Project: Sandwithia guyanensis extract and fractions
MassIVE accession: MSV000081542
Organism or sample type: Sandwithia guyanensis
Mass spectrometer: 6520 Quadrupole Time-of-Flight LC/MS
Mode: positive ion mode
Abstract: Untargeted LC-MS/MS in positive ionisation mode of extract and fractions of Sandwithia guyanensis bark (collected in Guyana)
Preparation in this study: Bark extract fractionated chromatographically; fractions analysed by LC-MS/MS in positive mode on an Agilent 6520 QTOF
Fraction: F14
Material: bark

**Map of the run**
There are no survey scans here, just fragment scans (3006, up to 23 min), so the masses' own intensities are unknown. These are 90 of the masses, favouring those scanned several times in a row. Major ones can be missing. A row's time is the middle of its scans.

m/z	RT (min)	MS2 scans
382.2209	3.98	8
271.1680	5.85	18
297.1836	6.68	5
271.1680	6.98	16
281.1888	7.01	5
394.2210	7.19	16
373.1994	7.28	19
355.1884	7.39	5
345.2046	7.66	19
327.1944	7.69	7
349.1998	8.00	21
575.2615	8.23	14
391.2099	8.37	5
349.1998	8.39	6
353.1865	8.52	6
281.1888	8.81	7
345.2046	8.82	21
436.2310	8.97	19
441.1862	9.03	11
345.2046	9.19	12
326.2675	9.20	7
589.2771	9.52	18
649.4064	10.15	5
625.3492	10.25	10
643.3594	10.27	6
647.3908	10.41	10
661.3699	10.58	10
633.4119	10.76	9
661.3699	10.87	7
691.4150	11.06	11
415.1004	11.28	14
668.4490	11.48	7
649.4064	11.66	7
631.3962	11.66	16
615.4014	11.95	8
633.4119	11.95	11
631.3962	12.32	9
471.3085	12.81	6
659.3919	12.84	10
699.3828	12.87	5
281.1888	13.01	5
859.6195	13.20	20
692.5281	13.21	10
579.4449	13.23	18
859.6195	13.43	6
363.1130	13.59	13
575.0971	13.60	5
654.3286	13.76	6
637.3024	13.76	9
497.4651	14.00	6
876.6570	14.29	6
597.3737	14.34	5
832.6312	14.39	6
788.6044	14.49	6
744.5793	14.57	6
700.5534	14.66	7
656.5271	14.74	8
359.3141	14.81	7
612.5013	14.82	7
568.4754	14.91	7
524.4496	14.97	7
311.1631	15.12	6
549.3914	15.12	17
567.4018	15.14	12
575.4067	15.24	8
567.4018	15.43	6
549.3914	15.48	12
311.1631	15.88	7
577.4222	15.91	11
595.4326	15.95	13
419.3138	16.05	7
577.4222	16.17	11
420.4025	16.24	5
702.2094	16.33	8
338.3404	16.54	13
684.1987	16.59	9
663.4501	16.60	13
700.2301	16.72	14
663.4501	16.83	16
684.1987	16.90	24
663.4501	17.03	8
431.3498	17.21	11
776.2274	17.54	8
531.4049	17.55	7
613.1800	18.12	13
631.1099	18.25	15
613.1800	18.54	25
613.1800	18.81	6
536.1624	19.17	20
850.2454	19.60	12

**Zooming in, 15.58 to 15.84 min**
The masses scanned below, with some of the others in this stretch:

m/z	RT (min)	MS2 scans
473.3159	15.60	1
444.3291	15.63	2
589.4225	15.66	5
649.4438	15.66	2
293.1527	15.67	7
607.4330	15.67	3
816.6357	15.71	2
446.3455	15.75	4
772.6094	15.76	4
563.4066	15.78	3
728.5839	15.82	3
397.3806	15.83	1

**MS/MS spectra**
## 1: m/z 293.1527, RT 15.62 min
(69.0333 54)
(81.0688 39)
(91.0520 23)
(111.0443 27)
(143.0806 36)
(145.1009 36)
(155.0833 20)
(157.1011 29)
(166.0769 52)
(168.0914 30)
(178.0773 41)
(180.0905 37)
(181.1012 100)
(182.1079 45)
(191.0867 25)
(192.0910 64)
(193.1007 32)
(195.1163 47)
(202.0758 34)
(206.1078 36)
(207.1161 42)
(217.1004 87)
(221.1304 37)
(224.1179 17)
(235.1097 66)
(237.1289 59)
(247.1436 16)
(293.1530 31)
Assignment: Tentative composition C20H21O2+.

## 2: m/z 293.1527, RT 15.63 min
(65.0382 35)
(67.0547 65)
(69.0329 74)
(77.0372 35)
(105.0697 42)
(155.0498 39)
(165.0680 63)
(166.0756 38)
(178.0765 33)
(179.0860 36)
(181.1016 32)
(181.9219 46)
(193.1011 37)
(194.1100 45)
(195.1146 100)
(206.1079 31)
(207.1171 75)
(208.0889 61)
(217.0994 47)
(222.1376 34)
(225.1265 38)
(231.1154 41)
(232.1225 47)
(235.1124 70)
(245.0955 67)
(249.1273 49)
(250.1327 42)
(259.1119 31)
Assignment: Tentative composition C20H21O2+.
Fragment ions: 65.0382 = C5H5+; 67.0547 = C5H7+; 69.0329 = C4H5O+; 105.0697 = C8H9+; 155.0498 = C11H7O+; 179.0860 = C14H11+; 181.1016 = C14H13+; 193.1011 = C15H13+; 194.1100 = C15H14+•; 207.1171 = C16H15+ loss of C4H6O2; 208.0889 = C15H12O+•; 225.1265 = C16H17O+ loss of C4H4O; 235.1124 = C17H15O+ loss of C3H6O; 245.0955 = C18H13O+; 249.1273 = C18H17O+ loss of C2H4O; 259.1119 = C19H15O+

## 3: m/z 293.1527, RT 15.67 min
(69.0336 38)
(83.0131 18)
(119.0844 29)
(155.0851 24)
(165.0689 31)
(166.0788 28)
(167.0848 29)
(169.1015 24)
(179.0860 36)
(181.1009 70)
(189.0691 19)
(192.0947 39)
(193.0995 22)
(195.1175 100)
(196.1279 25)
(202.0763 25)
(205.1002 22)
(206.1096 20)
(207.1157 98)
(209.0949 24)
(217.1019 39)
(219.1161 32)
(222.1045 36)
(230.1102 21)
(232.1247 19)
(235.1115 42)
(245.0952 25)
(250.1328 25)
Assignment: Tentative composition C20H21O2+.
Fragment ions: 69.0336 = C4H5O+; 83.0131 = C4H3O2+; 155.0851 = C12H11+; 167.0848 = C13H11+; 169.1015 = C13H13+; 179.0860 = C14H11+; 181.1009 = C14H13+; 189.0691 = C15H9+; 195.1175 = C15H15+ loss of C5H6O2; 206.1096 = C16H14+•; 217.1019 = C17H13+ loss of C3H8O2; 219.1161 = C17H15+ loss of C3H6O2; 222.1045 = C16H14O+•; 232.1247 = C18H16+•; 235.1115 = C17H15O+ loss of C3H6O; 245.0952 = C18H13O+

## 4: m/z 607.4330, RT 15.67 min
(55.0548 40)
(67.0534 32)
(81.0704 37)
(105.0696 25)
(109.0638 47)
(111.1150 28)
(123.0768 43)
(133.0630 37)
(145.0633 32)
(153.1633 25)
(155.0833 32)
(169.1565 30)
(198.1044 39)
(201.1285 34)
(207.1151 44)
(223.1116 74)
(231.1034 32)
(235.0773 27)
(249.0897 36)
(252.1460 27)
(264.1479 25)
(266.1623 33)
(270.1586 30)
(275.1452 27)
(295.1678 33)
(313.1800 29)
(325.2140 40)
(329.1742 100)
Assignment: Tentative composition C39H59O5+. Another ion of the same compound would help confirm this.

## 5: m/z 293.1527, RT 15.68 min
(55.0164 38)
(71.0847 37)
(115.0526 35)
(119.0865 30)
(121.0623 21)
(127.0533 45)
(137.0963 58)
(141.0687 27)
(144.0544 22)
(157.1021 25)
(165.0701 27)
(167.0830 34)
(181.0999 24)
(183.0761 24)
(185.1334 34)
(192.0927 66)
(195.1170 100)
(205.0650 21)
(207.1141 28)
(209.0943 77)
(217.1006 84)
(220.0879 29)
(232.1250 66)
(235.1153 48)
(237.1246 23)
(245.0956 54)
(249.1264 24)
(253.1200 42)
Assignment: Tentative composition C20H21O2+.

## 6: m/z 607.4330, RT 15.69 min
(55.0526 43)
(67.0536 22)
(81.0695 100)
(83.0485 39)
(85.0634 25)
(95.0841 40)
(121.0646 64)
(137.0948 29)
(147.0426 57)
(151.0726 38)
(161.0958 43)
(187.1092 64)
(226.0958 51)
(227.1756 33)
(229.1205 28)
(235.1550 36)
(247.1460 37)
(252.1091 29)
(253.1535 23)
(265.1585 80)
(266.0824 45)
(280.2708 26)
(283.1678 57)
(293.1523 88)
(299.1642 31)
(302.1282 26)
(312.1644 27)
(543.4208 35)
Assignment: Tentative composition C39H59O5+. Another ion of the same compound would help confirm this.

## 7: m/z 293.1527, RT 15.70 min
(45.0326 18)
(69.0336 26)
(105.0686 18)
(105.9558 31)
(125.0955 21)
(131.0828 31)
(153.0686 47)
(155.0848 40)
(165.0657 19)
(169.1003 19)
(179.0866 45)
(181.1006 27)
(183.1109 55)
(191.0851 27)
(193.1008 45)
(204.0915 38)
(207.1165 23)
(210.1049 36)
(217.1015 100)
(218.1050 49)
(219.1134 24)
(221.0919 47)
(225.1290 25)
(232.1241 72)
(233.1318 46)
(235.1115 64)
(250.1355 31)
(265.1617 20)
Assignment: Tentative composition C20H21O2+.
Fragment ions: 45.0326 = C2H5O+; 69.0336 = C4H5O+; 125.0955 = C8H13O+; 155.0848 = C12H11+; 169.1003 = C13H13+; 181.1006 = C14H13+; 191.0851 = C15H11+; 193.1008 = C15H13+; 207.1165 = C16H15+ loss of C4H6O2; 210.1049 = C15H14O+•; 217.1015 = C17H13+ loss of C3H8O2; 232.1241 = C18H16+•; 233.1318 = C18H17+ loss of C2H4O2; 235.1115 = C17H15O+ loss of C3H6O; 250.1355 = C18H18O+•

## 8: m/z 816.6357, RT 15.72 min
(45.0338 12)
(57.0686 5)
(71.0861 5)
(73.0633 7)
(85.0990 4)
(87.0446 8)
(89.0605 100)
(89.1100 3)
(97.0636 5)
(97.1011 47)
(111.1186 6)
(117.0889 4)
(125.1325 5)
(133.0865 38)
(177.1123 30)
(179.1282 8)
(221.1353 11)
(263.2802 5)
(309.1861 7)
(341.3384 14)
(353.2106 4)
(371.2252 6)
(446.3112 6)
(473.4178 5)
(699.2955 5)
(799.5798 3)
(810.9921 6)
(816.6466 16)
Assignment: [M+NH4]+ of C42H86O13; a weak lead is CCCCCCCCCCCCCCCCCCOCCOCCOCCOCCOCCOCCOCCOCCOCCOCCOCCOCCO or something close to it.
Possible structures for C42H86O13 [M+NH4]+ (probability): CCCCCCCCCCCCCCCCCCOCCOCCOCCOCCOCCOCCOCCOCCOCCOCCOCCOCCO (0.38); not listed (0.62)
Fragment ions: 45.0338 = C2H5O+; 71.0861 = C5H11+; 87.0446 = C4H7O2+; 89.0605 = C4H9O2+; 97.1011 = C7H13+; 125.1325 = C9H17+; 133.0865 = C6H13O3+; 177.1123 = C8H17O4+; 179.1282 = C8H19O4+; 309.1861 = C21H25O2+; 446.3112 = C23H44NO7+; 816.6466 = C42H90NO13+ (precursor)

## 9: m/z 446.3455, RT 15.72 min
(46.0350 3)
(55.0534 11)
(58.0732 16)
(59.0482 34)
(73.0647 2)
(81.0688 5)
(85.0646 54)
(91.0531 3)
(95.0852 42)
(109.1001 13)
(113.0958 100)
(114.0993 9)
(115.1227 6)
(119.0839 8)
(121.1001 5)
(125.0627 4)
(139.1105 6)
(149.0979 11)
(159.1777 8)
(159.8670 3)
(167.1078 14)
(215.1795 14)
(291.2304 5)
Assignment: Composition C24H48NO6+; not identified further.
Fragment ions: 55.0534 = C4H7+; 59.0482 = C3H7O+; 85.0646 = C5H9O+; 95.0852 = C7H11+; 113.0958 = C7H13O+; 215.1795 = C16H23+

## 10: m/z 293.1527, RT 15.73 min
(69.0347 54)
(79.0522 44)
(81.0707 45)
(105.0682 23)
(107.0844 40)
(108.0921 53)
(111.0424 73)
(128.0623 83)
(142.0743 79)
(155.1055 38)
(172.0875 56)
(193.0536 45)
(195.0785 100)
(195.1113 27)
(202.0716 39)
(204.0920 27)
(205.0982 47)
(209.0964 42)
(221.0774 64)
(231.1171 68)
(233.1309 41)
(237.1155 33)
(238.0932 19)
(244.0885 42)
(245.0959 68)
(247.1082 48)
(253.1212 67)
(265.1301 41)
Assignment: Tentative composition C20H21O2+. This scan alone may not settle the call.

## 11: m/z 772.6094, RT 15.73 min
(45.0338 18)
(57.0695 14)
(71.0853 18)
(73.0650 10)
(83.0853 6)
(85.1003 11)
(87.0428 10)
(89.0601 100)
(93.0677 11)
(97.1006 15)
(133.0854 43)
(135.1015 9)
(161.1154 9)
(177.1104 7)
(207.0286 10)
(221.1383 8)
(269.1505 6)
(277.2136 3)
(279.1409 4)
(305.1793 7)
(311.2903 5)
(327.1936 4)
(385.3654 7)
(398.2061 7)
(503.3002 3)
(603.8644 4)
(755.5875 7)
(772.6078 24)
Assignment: [M+NH4]+ of C40H82O12; a weak lead is CCCCCCCCCCCCCCCCCCOCCOCCOCCOCCOCCOCCOCCOCCOCCOCCOCCO or something close to it.
Fragment ions: 45.0338 = C2H5O+; 57.0695 = C4H9+; 71.0853 = C5H11+; 73.0650 = C4H9O+; 83.0853 = C6H11+; 85.1003 = C6H13+; 89.0601 = C4H9O2+; 97.1006 = C7H13+; 133.0854 = C6H13O3+; 135.1015 = C6H15O3+; 207.0286 = C10H7O5+; 221.1383 = C10H21O5+; 755.5875 = C40H83O12+ loss of NH3; 772.6078 = C40H86NO12+ (precursor)

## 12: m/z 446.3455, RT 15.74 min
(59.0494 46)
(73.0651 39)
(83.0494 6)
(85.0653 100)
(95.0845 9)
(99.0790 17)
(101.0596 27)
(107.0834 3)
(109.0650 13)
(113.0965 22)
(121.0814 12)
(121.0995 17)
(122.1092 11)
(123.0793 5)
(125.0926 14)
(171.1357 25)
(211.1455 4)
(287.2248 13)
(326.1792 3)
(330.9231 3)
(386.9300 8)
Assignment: Tentative composition C24H48NO6+.
Possible structures for C24H44O6 [M+NH4]+ (probability): Sorbitan monooleate, CCCCCCCCC=CCCCCCCCC(=O)OCC(O)C1OCC(O)C1O (0.29); Glyceryl lactooleate, CCCCCCCCC=CCCCCCCCC(=O)OC(CO)COC(C)C(=O)O (0.04); not listed (0.67)
Fragment ions: 59.0494 = C3H7O+; 73.0651 = C4H9O+; 83.0494 = C5H7O+; 85.0653 = C5H9O+; 101.0596 = C5H9O2+; 109.0650 = C7H9O+; 113.0965 = C7H13O+

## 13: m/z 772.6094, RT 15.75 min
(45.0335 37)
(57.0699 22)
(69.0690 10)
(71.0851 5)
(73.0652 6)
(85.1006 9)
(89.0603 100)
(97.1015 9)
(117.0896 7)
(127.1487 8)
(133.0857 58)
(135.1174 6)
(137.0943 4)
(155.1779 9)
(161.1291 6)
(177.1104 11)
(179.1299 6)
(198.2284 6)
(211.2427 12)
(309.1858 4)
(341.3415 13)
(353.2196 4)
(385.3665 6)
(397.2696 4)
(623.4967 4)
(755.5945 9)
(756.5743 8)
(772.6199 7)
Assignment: C40H86NO12+; most likely C40H82O12 as [M+NH4]+. No structure assigned.
Possible structures for C40H82O12 [M+NH4]+ (probability): CCCCCCCCCCCCCCCCCCOCCOCCOCCOCCOCCOCCOCCOCCOCCOCCOCCO (0.38); CCCCCCCCCCOCCOCCOCCOCCOCCOCCOCCOCCOCCOCCOCCOCCCCCCCC (0.05); not listed (0.57)
Fragment ions: 45.0335 = C2H5O+; 57.0699 = C4H9+; 69.0690 = C5H9+; 71.0851 = C5H11+; 73.0652 = C4H9O+; 85.1006 = C6H13+; 89.0603 = C4H9O2+; 97.1015 = C7H13+; 127.1487 = C9H19+; 133.0857 = C6H13O3+; 135.1174 = C10H15+; 211.2427 = C15H31+; 341.3415 = C22H45O2+; 385.3665 = C24H49O3+; 772.6199 = C40H86NO12+ (precursor)

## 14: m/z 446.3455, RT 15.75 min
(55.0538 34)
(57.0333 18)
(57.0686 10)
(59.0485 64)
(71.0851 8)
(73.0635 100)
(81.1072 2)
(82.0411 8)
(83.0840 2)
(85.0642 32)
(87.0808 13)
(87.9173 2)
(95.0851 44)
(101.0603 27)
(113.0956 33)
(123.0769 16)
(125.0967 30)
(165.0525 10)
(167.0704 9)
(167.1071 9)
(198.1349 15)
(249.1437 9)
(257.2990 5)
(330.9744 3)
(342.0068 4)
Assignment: Tentative composition C24H48NO6+.
Fragment ions: 55.0538 = C4H7+; 57.0333 = C3H5O+; 59.0485 = C3H7O+; 71.0851 = C5H11+; 85.0642 = C5H9O+; 87.0808 = C5H11O+; 95.0851 = C7H11+; 101.0603 = C5H9O2+; 113.0956 = C7H13O+; 125.0967 = C8H13O+; 167.0704 = C9H11O3+; 167.1071 = C10H15O2+

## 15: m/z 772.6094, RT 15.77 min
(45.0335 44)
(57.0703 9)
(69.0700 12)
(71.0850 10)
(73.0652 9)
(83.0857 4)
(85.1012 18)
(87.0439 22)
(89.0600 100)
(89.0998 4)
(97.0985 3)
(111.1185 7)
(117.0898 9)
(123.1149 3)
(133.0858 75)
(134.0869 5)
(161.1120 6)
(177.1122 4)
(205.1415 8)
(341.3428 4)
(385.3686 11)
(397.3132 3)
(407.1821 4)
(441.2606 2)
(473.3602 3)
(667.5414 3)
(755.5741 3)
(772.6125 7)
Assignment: [M+NH4]+ of C40H82O12; a weak lead is CCCCCCCCCCCCCCCCCCOCCOCCOCCOCCOCCOCCOCCOCCOCCOCCOCCO or something close to it. Class: Organooxygen compounds.
Fragment ions: 45.0335 = C2H5O+; 57.0703 = C4H9+; 69.0700 = C5H9+; 71.0850 = C5H11+; 73.0652 = C4H9O+; 85.1012 = C6H13+; 87.0439 = C4H7O2+; 89.0600 = C4H9O2+; 133.0858 = C6H13O3+; 177.1122 = C8H17O4+; 385.3686 = C24H49O3+; 772.6125 = C40H86NO12+ (precursor)

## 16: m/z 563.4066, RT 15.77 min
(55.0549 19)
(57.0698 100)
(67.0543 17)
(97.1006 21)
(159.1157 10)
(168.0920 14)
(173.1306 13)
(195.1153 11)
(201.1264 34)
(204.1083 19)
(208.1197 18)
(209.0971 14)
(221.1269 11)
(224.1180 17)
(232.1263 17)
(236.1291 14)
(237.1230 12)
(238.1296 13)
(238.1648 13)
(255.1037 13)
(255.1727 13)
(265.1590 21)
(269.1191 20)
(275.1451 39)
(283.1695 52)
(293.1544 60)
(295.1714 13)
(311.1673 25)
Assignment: By mass alone: 97.1006 C7H13+, 67.0543 C5H7+, 57.0698 C4H9+, 55.0549 C4H7+.

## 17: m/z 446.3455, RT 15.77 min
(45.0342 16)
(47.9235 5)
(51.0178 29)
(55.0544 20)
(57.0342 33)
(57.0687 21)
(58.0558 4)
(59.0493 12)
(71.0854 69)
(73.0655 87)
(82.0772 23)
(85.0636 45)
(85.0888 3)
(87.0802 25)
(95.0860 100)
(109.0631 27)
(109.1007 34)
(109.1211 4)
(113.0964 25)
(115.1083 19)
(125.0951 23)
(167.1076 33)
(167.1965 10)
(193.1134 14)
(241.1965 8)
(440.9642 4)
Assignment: Tentative composition C24H48NO6+.
Fragment ions: 45.0342 = C2H5O+; 55.0544 = C4H7+; 57.0342 = C3H5O+; 59.0493 = C3H7O+; 71.0854 = C5H11+; 73.0655 = C4H9O+; 87.0802 = C5H11O+; 95.0860 = C7H11+; 109.1007 = C8H13+; 113.0964 = C7H13O+; 167.1076 = C10H15O2+

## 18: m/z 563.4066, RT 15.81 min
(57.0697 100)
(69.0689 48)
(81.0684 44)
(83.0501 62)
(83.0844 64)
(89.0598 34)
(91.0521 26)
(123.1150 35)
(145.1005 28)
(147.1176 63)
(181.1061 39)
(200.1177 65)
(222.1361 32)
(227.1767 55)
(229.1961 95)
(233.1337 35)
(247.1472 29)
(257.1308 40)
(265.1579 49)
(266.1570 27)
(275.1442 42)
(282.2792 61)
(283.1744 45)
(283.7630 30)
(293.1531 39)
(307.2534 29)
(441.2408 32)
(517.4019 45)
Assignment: Tentative composition C37H55O4+.

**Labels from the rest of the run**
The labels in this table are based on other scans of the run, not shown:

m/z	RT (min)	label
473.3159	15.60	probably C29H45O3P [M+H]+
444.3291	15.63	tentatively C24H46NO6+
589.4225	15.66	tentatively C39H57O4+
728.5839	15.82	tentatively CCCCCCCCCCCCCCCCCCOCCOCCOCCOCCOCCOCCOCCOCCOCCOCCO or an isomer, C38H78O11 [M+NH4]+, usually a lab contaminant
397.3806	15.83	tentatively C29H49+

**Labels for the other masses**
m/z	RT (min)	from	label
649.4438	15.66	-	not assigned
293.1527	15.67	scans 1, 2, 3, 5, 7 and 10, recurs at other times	tentatively C20H21O2+ (perhaps background, or a peak's tail)
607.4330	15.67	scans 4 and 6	tentatively C39H59O5+
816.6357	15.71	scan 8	tentatively CCCCCCCCCCCCCCCCCCOCCOCCOCCOCCOCCOCCOCCOCCOCCOCCOCCOCCO or an isomer, C42H86O13 [M+NH4]+, usually a lab contaminant
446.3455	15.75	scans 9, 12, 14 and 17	C24H48NO6+
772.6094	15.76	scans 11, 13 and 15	tentatively CCCCCCCCCCCCCCCCCCOCCOCCOCCOCCOCCOCCOCCOCCOCCOCCOCCO or an isomer, C40H82O12 [M+NH4]+, usually a lab contaminant
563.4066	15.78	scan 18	tentatively C37H55O4+